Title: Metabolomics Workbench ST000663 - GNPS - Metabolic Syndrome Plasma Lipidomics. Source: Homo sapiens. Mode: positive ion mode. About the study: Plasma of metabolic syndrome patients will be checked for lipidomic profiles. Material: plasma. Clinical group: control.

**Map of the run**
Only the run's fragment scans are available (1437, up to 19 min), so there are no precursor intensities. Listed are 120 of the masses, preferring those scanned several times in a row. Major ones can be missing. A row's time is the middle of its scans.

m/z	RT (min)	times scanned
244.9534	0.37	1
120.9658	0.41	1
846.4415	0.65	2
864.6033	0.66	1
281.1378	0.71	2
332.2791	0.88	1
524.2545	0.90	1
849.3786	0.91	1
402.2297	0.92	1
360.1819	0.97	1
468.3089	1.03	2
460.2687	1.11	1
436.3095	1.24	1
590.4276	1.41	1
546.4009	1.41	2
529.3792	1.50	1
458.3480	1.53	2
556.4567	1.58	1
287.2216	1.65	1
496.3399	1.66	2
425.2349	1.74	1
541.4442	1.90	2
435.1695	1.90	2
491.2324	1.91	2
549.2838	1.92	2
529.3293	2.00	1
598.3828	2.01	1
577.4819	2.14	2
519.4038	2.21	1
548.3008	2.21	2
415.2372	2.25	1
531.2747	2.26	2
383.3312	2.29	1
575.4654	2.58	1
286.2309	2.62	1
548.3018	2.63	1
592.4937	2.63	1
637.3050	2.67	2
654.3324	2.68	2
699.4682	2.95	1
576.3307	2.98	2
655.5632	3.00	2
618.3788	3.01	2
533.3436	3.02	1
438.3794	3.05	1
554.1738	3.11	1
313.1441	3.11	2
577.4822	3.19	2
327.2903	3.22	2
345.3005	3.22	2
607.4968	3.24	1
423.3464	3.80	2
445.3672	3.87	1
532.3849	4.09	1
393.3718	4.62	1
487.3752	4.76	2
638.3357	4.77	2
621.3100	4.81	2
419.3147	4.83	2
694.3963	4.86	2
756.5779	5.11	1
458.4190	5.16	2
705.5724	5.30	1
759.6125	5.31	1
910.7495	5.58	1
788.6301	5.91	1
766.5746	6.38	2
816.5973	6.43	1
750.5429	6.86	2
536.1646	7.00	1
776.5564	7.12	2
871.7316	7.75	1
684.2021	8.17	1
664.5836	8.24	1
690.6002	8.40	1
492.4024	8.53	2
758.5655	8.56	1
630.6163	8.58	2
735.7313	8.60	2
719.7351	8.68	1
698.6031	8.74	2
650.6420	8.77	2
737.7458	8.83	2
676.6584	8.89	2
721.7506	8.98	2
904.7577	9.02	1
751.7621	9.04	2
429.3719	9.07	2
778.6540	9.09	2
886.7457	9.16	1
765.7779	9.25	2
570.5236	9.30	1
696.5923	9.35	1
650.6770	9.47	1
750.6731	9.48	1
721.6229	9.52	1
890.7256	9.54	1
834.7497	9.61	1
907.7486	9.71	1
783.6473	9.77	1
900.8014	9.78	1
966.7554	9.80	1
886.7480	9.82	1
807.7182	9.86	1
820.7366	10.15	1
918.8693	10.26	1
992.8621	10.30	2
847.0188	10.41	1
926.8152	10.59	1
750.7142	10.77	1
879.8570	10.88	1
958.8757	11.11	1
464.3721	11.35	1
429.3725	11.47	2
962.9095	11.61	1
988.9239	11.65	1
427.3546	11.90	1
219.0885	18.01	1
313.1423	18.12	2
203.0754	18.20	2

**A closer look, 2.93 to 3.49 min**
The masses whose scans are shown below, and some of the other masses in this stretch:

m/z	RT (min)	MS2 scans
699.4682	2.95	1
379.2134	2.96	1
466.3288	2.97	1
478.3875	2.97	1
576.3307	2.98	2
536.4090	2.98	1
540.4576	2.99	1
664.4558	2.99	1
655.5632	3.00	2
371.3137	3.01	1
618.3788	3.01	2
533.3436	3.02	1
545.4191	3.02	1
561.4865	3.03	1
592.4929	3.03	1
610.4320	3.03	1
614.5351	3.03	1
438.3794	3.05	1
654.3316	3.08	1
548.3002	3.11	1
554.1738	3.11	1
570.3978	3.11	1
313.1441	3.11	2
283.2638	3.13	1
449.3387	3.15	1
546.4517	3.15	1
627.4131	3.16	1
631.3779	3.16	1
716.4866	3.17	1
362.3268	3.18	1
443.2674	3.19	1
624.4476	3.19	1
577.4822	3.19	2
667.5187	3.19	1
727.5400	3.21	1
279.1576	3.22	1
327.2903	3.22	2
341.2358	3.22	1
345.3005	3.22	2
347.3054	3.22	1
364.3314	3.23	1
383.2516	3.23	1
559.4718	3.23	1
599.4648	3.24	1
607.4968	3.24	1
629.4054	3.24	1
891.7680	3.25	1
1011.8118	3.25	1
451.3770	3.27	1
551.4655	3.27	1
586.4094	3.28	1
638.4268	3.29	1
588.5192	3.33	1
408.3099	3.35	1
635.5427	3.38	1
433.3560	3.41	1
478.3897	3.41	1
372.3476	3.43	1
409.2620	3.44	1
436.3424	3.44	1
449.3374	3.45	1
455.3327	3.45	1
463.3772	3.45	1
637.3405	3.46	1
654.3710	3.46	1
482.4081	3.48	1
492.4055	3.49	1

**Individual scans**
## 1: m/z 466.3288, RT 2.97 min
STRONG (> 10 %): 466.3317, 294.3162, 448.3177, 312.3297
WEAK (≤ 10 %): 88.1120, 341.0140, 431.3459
Fragment formulas: 448.3177 C23H47NO5P+, 294.3162 C20H40N+, 88.1120 C5H14N+. Ion C23H49NO6P+, likely [M+H]+ of C23H48NO6P; structure open. Likely class: Glycerophospholipids.

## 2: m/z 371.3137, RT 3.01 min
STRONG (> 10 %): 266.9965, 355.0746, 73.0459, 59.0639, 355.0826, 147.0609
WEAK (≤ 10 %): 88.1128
Reads as siloxane background ion.

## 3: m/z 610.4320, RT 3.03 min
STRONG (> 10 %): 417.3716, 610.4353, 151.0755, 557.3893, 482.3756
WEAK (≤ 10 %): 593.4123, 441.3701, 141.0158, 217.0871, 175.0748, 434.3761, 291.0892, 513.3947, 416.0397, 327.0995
Assigned ions: 441.3701 C30H49O2+, 417.3716 C28H49O2+, 151.0755 C9H11O2+. Ion formula C34H60NO8+; adduct and structure open. Likely class: Prenol lipids.

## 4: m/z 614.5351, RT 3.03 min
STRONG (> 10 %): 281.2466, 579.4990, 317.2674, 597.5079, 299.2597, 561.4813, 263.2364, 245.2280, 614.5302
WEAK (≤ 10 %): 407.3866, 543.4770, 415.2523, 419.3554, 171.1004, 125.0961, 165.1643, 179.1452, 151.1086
Assigned product ions: 597.5079 C36H69O6+, 579.4990 C36H67O5+, 317.2674 C18H37O4+, 299.2597 C18H35O3+, 281.2466 C18H33O2+, 263.2364 C18H31O+. Ion formula C36H72NO6+; adduct and structure open.

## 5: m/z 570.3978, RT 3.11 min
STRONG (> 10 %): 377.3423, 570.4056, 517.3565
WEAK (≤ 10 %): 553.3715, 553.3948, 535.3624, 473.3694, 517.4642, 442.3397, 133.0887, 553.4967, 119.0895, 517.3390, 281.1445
Fragments: 553.3715 C31H53O8+, 517.3565 C31H49O6+, 377.3423 C25H45O2+. Tentatively CCCCCCCCCCCCCCCCCCCc1cc(O)cc(OC2OC(C(=O)O)C(O)C(O)C2O)c1 or a related isomer (C31H52O8, [M+NH4]+).

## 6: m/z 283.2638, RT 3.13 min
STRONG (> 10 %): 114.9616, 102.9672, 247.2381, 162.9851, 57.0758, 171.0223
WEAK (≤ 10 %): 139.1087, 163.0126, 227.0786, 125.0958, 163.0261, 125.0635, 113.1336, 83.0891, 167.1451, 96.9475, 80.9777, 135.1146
Fragments: 125.0958 C8H13O+, 113.1336 C8H17+. Ion formula probably C18H35O2+. Much of the strong signal is not assigned to this ion.

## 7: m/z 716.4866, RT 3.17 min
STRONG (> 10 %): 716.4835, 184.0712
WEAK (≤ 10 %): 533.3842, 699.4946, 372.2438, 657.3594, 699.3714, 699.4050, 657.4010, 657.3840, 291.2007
Ion formula probably C38H71NO9P+.

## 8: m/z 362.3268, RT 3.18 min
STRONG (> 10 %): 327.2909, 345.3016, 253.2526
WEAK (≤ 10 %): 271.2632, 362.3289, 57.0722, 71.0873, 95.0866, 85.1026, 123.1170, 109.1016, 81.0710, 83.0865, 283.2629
Neutral losses: NH3 to 345.3016, H2O + NH3 to 327.2909. Probably MG 17:0, C20H40O4, as [M+NH4]+.

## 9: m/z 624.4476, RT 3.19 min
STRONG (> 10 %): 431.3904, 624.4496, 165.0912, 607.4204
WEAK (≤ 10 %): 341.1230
Assigned product ions: 607.4204 C35H59O8+, 431.3904 C29H51O2+, 165.0912 C10H13O2+. Ion C35H62NO8+, likely [M+NH4]+ of C35H58O8; structure open. Likely class: Prenol lipids.
Ranked candidates for C35H58O8 [M+NH4]+:
Cc1c(C)c2c(c(C)c1OC1OC(C(=O)O)C(O)C(O)C1O)CCC(C)(CCCC(C)CCCC(C)CCCC(C)C)O2 (in silico) 23%
other 77%

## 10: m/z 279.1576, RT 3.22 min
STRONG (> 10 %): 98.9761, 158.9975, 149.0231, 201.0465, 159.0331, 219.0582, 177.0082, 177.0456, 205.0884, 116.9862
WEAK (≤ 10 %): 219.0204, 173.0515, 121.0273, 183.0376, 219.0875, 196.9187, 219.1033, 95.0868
Probably not a sample metabolite as such: calcium adduct ion, CaC10H27N2O4+.

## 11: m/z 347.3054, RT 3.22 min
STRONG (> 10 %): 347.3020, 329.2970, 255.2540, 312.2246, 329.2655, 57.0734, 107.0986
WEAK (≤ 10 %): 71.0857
Neutral losses: H2O to 329.2970. Small ions: 71.0857 C5H11+. Formula: undetermined. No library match.

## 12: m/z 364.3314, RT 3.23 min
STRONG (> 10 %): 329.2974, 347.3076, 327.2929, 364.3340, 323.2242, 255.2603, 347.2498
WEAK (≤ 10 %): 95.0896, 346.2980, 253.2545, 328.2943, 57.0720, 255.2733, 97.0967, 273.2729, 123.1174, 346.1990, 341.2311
Neutral losses: NH3 to 347.3076. Candidate ion formulas, none certain: C22H42N3O+ 0.94. The first would be C22H41N3O as [M+H]+. Under C22H42N3O+: fragments: 347.3076 C22H39N2O+, 329.2974 C22H37N2+, 253.2545 C17H33O+, 123.1174 C9H15+. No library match.

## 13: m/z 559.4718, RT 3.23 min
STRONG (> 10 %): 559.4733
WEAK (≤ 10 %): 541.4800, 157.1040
Ion formula probably C36H63O4+. A better scan would help confirm this.

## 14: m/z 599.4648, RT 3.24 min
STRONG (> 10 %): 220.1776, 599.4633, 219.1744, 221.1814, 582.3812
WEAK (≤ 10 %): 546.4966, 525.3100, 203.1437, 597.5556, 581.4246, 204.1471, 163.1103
Ion formula probably C36H64NaO5+. Another ion of the same compound would help confirm this.

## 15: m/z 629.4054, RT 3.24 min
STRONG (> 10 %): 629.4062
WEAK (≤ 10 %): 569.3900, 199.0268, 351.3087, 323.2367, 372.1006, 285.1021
Comes out with scan 9, and the two masses fit one molecule, C35H58O8, as [M+NH4]+ there and [M+Na]+ here. That would make the ion C35H58NaO8+.

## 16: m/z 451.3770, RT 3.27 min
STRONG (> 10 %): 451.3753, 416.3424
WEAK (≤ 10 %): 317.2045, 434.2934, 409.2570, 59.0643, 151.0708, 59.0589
Ion formula probably C26H52NaO4+. Another ion of the same compound would help confirm this.

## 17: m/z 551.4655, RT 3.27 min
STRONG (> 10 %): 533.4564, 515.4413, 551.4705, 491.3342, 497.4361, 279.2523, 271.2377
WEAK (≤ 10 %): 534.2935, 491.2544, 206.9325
Neutral losses: H2O to 533.4564, 3 H2O to 497.4361. Ion formula probably C34H63O5+. A better scan would help confirm this.

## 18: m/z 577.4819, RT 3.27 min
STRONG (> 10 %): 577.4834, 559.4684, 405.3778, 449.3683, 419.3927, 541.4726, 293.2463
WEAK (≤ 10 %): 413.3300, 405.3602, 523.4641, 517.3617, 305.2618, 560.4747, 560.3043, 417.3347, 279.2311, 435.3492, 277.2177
Fragment formulas: 559.4684 C36H63O4+, 405.3602 C23H49O5+, 293.2463 C19H33O2+. Ion formula probably C36H65O5+.

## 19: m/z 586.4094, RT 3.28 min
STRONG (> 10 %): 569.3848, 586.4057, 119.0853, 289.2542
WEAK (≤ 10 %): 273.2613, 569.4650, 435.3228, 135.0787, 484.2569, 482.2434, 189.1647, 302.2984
Neutral losses: NH3 to 569.3848. Small ions: 119.0853 C9H11+. Formula: undetermined. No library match.

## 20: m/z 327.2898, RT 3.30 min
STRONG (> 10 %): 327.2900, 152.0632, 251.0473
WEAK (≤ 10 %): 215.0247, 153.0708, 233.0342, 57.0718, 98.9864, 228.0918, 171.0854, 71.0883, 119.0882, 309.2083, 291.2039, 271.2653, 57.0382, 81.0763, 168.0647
Ion formula probably C20H39O3+. A better scan would help confirm this.

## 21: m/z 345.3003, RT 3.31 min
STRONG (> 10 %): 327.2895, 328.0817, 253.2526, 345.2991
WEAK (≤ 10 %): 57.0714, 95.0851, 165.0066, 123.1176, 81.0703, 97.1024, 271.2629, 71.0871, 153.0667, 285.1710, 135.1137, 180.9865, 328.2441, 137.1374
Elutes with scan 8, and the two masses fit one molecule, C20H40O4, as [M+NH4]+ there and [M+H]+ here. The ion is then C20H41O4+.

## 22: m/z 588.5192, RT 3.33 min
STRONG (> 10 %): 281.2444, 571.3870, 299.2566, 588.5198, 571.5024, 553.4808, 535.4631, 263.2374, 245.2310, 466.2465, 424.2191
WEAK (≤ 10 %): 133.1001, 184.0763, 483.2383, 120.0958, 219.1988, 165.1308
Neutral losses: H2O + NH3 to 553.4808. Ion formula C34H70NO6+; adduct and structure open. A better scan would help confirm this.

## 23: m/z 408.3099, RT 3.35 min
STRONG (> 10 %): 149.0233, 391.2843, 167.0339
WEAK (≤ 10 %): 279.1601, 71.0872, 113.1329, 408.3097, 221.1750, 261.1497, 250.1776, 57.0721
Neutral losses: NH3 to 391.2843. Peaks explained: 391.2843 C24H39O4+, 167.0339 C8H7O4+, 149.0233 C8H5O3+. Ion C24H42NO4+, likely [M+NH4]+ of C24H38O4; structure open. Likely class: Benzene and substituted derivatives.

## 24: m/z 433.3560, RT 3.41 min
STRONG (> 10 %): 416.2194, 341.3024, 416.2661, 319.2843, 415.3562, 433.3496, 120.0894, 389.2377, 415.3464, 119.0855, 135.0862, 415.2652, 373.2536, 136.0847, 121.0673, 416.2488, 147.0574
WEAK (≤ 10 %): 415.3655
Neutral losses: H2O to 415.3464. Small ions: 119.0855 C9H11+. Formula: undetermined. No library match.

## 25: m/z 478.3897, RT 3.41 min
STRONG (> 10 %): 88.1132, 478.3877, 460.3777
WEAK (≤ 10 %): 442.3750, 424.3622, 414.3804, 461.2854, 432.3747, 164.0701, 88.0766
Ion formula C29H52NO4+; adduct and structure open. A better scan would help confirm this.

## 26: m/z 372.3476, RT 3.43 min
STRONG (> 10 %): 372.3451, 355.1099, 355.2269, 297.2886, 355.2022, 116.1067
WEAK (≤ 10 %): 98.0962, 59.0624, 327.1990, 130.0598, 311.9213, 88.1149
Ion formula probably C22H46NO3+. A better scan would help confirm this.

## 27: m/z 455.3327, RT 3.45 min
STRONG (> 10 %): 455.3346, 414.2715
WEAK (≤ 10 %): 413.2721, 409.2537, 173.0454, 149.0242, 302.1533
Ion formula probably C24H48NaO6+. Another ion of the same compound would help confirm this.

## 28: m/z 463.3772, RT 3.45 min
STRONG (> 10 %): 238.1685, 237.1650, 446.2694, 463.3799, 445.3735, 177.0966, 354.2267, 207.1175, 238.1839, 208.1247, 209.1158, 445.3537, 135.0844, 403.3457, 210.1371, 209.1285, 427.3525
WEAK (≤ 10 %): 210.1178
Ion formula probably C29H51O4+. A better scan would help confirm this. Much of the strong signal is not assigned to this ion.

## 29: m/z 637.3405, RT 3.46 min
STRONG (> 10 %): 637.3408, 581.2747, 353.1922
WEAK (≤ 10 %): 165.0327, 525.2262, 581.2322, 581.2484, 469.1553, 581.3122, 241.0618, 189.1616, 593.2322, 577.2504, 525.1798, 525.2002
Candidate ion formulas, none certain: C28H54NaO14+ 0.14. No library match.

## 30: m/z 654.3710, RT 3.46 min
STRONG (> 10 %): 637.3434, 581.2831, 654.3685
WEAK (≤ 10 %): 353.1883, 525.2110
Neutral losses: NH3 to 637.3434. Candidate ion formulas, none certain: C48H48NO+ 0.13. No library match.

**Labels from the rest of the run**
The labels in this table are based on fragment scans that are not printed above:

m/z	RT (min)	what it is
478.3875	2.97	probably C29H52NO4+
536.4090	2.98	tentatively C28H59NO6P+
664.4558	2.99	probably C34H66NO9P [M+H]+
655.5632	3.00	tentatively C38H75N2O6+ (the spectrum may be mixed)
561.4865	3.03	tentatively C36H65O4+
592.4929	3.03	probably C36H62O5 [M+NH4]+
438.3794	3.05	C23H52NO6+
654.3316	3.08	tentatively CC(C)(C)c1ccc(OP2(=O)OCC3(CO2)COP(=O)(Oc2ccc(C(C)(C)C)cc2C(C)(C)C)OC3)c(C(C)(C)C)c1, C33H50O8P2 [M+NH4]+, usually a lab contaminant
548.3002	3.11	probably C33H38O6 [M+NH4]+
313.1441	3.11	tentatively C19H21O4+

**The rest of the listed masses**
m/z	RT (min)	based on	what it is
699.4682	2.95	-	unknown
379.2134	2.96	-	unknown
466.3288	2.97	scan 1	probably C23H48NO6P [M+H]+
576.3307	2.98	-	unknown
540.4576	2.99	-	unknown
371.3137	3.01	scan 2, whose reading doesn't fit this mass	unknown
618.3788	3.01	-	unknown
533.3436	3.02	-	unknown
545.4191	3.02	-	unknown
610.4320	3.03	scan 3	C34H60NO8+
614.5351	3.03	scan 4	C36H72NO6+
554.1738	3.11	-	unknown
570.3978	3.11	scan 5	tentatively CCCCCCCCCCCCCCCCCCCc1cc(O)cc(OC2OC(C(=O)O)C(O)C(O)C2O)c1 or an isomer, C31H52O8 [M+NH4]+
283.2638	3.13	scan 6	tentatively C18H35O2+ (the spectrum may be mixed)
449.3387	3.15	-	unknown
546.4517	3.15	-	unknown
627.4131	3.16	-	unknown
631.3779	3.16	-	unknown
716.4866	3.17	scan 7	tentatively C38H71NO9P+
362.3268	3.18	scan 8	likely MG 17:0, C20H40O4 [M+NH4]+
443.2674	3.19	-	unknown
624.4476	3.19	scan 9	probably C35H58O8 [M+NH4]+
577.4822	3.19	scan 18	tentatively C36H65O5+
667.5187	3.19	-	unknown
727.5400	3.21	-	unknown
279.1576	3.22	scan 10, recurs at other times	probably a calcium adduct ion (perhaps background, or a peak's tail)
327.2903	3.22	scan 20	tentatively C20H39O3+
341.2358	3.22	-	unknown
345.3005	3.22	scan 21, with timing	probably [M+H]+ of the molecule that gives 362.3268 (likely MG 17:0)
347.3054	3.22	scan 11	unknown
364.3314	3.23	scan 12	unknown
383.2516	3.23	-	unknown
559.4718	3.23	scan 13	tentatively C36H63O4+
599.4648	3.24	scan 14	tentatively C36H64NaO5+
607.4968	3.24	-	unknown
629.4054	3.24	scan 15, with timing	probably [M+Na]+ of the molecule that gives 624.4476 (C35H58O8)
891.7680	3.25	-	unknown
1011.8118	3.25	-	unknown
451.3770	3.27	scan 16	tentatively C26H52NaO4+
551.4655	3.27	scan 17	tentatively C34H63O5+
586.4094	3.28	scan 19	unknown
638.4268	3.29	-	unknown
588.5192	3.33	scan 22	probably C34H70NO6+
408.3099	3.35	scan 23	probably C24H38O4 [M+NH4]+
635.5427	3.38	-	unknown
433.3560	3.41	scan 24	unknown
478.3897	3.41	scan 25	probably C29H52NO4+
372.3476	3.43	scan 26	tentatively C22H46NO3+
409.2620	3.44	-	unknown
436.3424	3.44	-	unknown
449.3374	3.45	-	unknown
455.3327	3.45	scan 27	tentatively C24H48NaO6+
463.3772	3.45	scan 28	tentatively C29H51O4+ (the spectrum may be mixed)
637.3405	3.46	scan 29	unknown
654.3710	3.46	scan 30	unknown
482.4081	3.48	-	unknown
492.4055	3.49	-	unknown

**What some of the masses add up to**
- At 3.18 min, 2 masses probably come from one molecule, likely MG 17:0 (C20H40O4): 362.3268 [M+NH4]+ and 345.3005 [M+H]+.
- At 3.19 min, 2 masses probably come from one molecule, C35H58O8: 624.4476 [M+NH4]+ and 629.4054 [M+Na]+.